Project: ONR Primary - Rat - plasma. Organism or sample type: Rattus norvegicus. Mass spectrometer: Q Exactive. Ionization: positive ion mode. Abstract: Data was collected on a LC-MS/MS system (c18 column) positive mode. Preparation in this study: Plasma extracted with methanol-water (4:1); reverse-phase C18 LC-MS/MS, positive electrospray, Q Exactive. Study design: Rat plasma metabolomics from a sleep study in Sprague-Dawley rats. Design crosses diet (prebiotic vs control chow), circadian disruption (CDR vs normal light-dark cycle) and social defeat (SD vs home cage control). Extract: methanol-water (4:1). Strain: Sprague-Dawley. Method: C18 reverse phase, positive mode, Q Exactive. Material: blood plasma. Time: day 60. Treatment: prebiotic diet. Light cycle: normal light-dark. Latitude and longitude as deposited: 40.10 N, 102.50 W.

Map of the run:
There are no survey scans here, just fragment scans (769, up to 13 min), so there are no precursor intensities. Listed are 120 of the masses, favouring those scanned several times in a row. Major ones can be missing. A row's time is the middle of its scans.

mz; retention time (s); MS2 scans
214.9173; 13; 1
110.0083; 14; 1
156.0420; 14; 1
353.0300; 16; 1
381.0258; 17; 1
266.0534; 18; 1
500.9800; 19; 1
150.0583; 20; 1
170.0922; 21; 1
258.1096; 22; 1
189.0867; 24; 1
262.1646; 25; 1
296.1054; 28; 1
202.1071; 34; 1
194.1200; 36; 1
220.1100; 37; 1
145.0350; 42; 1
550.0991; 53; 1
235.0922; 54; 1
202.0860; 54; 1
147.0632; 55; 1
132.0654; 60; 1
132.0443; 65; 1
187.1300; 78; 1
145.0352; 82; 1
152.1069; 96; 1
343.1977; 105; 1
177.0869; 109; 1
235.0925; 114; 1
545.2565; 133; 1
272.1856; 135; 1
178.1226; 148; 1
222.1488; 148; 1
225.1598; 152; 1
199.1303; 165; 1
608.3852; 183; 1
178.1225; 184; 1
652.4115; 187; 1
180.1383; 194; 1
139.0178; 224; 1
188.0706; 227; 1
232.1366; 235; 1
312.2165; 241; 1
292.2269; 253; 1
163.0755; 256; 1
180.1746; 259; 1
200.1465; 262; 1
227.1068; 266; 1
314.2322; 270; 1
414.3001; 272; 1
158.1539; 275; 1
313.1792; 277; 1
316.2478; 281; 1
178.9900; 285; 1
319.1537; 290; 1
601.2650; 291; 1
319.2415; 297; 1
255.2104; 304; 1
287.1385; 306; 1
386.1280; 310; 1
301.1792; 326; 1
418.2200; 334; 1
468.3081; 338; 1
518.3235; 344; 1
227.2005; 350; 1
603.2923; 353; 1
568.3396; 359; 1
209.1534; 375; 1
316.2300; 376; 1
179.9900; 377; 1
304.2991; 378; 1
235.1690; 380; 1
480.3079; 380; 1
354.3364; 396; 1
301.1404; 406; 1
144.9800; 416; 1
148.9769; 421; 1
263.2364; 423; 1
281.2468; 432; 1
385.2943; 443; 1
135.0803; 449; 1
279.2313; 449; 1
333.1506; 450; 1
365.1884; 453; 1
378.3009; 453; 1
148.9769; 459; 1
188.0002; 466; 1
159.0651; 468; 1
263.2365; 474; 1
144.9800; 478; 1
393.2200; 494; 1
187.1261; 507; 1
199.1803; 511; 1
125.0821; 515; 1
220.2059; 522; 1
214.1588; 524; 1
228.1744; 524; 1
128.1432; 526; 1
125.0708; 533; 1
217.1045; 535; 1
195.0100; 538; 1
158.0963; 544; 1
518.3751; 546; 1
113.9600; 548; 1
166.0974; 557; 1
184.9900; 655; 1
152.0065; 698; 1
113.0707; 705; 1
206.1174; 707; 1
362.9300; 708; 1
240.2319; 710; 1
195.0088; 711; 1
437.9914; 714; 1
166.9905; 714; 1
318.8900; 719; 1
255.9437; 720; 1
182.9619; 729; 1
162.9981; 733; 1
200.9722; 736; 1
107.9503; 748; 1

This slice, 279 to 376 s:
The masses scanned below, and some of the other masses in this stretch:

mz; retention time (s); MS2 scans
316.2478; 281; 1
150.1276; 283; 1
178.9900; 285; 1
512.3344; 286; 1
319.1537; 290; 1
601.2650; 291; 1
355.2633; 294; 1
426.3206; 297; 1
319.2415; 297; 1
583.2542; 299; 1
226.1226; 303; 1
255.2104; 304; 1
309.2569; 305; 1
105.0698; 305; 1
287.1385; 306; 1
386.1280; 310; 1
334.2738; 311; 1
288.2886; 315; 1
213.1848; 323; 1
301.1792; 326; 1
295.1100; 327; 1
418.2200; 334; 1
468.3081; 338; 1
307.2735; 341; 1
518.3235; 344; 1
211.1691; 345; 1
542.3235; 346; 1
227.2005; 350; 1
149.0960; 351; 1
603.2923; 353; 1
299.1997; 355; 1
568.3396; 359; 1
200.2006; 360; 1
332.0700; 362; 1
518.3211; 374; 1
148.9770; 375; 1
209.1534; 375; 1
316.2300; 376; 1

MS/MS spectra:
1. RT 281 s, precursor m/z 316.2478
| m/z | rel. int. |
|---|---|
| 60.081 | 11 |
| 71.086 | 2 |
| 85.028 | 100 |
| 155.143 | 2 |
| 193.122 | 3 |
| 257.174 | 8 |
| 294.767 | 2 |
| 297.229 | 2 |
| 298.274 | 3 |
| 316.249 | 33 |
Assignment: CAR 10:0, C17H33NO4, [M+H]+ (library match). Branching and the place of the chain on the backbone are not determined.
Assigned peaks: 60.081: C3H10N+; 71.086: C5H11+; 85.028: C4H5O2+; 155.143: C10H19O+; 257.174: C14H25O4+; 316.249: precursor

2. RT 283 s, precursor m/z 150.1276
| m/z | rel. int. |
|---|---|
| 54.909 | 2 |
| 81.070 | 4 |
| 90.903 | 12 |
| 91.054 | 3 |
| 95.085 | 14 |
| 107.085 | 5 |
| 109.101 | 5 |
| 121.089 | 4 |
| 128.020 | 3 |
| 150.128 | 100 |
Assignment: The ion is C10H16N+. Confidence 1.00.
Assigned peaks: 81.070: C6H9+; 91.054: C7H7+; 95.085: C7H11+; 107.085: C8H11+; 109.101: C8H13+; 121.089: C8H11N+•; 150.128: precursor

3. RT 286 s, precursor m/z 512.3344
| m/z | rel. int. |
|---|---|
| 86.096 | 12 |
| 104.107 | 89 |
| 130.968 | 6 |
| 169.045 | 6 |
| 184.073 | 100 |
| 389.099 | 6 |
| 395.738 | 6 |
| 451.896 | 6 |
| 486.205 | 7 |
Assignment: Tentatively the lipid LPC 16:0;O (C24H50NO8P, [M+H]+). Confidence 0.96.
Assigned peaks: 86.096: C5H12N+; 104.107: C5H14NO+; 184.073: C5H15NO4P+

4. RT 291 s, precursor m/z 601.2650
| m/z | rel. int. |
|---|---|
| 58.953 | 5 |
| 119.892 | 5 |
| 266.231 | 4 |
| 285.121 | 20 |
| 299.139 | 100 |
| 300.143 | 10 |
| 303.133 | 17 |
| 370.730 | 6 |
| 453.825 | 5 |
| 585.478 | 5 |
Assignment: C33H37N4O7+; most likely C33H36N4O7 as [M+H]+. No structure assigned. Confidence 0.92.
Assigned peaks: 285.121: C13H19NO6+•; 299.139: C17H19N2O3+; 303.133: C16H19N2O4+

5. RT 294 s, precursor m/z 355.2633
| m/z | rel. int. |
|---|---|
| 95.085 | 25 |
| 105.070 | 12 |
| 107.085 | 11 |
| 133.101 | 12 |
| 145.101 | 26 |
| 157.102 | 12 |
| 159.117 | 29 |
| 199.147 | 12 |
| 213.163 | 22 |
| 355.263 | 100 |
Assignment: The ion is C24H35O2+. Confidence 1.00.
Assigned peaks: 95.085: C7H11+; 105.070: C8H9+; 107.085: C8H11+; 133.101: C10H13+; 145.101: C11H13+; 157.102: C12H13+; 159.117: C12H15+; 199.147: C15H19+; 355.263: precursor

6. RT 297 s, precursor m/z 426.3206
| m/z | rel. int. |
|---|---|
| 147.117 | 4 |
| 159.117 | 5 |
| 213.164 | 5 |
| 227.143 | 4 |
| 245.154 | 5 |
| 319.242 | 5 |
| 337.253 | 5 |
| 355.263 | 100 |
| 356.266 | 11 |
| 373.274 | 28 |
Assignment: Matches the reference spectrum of cholic acid. Formula C24H40O5, ion [M+NH4]+, structure CC(CCC(=O)O)C1CCC2C3C(O)CC4CC(O)CCC4(C)C3CC(O)C12C.
Assigned peaks: 147.117: C11H15+; 159.117: C12H15+; 213.164: C16H21+; 227.143: C16H19O+; 337.253: C24H33O+; 355.263: C24H35O2+; 373.274: C24H37O3+

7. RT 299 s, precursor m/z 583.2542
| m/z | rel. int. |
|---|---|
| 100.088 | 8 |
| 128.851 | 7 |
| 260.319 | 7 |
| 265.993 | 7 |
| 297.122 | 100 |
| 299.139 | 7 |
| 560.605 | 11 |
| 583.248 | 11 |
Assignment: The ion is C33H35N4O6+. Confidence 0.94.
Assigned peaks: 297.122: C17H17N2O3+; 299.139: C17H19N2O3+; 583.248: precursor

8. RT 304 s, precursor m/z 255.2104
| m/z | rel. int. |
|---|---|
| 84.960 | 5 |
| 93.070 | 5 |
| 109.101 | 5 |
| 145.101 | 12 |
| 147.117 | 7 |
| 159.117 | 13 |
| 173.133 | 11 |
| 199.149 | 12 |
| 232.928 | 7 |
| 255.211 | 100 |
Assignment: The ion is C19H27+. Confidence 1.00. Likely class: Steroids and steroid derivatives.
Assigned peaks: 93.070: C7H9+; 109.101: C8H13+; 145.101: C11H13+; 147.117: C11H15+; 159.117: C12H15+; 173.133: C13H17+; 199.149: C15H19+; 255.211: precursor

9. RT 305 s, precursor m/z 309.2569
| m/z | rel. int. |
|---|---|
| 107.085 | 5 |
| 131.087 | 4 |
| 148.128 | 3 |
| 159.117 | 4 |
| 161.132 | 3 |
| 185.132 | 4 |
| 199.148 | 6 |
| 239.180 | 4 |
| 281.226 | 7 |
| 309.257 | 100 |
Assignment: Best ion formula, uncertain: C23H33+. Confidence 0.66.
Assigned peaks: 107.085: C8H11+; 159.117: C12H15+; 161.132: C12H17+; 185.132: C14H17+; 199.148: C15H19+; 239.180: C18H23+; 281.226: C21H29+; 309.257: precursor

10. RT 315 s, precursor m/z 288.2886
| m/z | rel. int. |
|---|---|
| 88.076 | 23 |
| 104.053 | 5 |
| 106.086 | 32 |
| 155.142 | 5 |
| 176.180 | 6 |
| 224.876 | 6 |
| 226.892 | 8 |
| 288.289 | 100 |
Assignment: Best ion formula, uncertain: C17H38NO2+. Confidence 0.61.

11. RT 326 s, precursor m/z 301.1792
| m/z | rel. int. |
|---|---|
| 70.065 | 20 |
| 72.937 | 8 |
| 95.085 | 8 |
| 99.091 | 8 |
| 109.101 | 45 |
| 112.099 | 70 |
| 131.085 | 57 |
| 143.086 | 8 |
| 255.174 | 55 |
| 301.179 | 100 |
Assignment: Neutral losses: CH2O2 to 255.174. Low-mass fragments fit 143.086 C11H11+, 131.085 C10H11+, 109.101 C8H13+, 99.091 C5H11N2+, 95.085 C7H11+, 70.065 C4H8N+.

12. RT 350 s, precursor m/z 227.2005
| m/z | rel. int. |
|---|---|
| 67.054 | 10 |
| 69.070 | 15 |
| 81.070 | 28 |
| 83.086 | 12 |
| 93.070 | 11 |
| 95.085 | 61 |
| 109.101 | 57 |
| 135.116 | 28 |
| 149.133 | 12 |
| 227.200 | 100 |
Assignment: C14H27O2+; most likely C14H26O2 as [M+H]+. No structure assigned. Confidence 0.90.
Assigned peaks: 67.054: C5H7+; 69.070: C5H9+; 81.070: C6H9+; 83.086: C6H11+; 93.070: C7H9+; 95.085: C7H11+; 109.101: C8H13+; 149.133: C11H17+; 227.200: precursor
Possible structures for C14H26O2 [M+H]+ (probability): oxacyclopentadecan-8-one, O=C1CCCCCCCOCCCCCC1: 0.06; 14-hydroxytetradec-9-en-2-one, CC(=O)CCCCCCC=CCCCCO: 0.05; tetradeca-5,9-diene-1,14-diol, OCCCCC=CCCC=CCCCCO: 0.04; other: 0.85

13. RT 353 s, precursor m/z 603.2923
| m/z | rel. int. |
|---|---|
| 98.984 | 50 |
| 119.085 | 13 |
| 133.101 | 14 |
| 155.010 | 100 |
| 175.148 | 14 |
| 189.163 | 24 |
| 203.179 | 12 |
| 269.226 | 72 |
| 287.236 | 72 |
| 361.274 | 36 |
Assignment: Best ion formula, uncertain: C29H48O11P+. Confidence 0.69.
Assigned peaks: 98.984: H4O4P+; 119.085: C9H11+; 133.101: C10H13+; 155.010: C3H8O5P+; 175.148: C13H19+; 189.163: C14H21+; 203.179: C15H23+; 269.226: C20H29+; 287.236: C20H31O+; 361.274: C23H37O3+

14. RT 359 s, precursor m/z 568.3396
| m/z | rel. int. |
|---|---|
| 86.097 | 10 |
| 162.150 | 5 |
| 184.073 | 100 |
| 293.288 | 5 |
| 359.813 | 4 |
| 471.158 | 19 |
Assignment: Probably LPC 22:6, C30H50NO7P, as [M+H]+. Confidence 0.77.
Assigned peaks: 86.097: C5H12N+; 184.073: C5H15NO4P+

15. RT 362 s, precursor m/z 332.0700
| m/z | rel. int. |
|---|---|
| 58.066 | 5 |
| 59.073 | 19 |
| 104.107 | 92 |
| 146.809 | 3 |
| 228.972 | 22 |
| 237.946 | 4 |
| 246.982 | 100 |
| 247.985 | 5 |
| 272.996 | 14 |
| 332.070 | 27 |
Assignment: Neutral losses: C3H9N to 272.996. Low-mass fragments fit 104.107 C5H14NO+, 58.066 C3H8N+.

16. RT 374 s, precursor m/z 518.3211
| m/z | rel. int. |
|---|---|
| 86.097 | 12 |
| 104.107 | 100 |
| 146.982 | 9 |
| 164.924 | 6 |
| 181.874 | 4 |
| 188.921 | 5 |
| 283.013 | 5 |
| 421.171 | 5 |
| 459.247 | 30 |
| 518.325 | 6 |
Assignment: Probably LPC 16:0, C24H50NO7P, as [M+Na]+. Confidence 0.71.
Assigned peaks: 86.097: C5H12N+; 104.107: C5H14NO+; 146.982: C2H5NaO4P+; 459.247: C21H41NaO7P+; 518.325: precursor

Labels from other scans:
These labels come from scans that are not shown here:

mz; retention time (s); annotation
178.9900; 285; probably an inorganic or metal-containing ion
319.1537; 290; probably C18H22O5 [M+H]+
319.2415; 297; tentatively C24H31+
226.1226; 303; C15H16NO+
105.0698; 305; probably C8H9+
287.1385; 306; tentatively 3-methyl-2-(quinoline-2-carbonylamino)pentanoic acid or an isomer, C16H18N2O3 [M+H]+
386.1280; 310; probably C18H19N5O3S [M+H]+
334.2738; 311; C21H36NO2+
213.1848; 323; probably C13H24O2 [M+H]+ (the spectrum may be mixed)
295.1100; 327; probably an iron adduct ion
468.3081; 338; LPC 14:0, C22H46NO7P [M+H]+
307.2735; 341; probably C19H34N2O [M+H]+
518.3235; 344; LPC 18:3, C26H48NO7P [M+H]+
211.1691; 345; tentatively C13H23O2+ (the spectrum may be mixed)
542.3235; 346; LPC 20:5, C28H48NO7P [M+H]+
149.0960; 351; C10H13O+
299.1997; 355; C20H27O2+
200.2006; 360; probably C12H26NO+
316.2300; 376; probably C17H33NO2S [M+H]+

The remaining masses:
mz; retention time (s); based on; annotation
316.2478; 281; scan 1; putatively CAR 10:0, C17H33NO4 [M+H]+
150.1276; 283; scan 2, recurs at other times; C10H16N+ (perhaps background, or a peak's tail)
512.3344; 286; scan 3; tentatively LPC 16:0;O, C24H50NO8P [M+H]+
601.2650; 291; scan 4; probably C33H36N4O7 [M+H]+
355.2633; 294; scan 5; C24H35O2+
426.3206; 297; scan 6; putatively cholic acid, C24H40O5 [M+NH4]+
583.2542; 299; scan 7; C33H35N4O6+
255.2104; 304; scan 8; C19H27+
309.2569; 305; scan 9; tentatively C23H33+
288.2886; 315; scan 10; tentatively C17H38NO2+
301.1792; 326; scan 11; unassigned
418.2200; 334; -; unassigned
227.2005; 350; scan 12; probably C14H26O2 [M+H]+
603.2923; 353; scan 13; tentatively C29H48O11P+
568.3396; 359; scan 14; likely LPC 22:6, C30H50NO7P [M+H]+
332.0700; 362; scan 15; unassigned
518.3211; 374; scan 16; likely LPC 16:0, C24H50NO7P [M+Na]+
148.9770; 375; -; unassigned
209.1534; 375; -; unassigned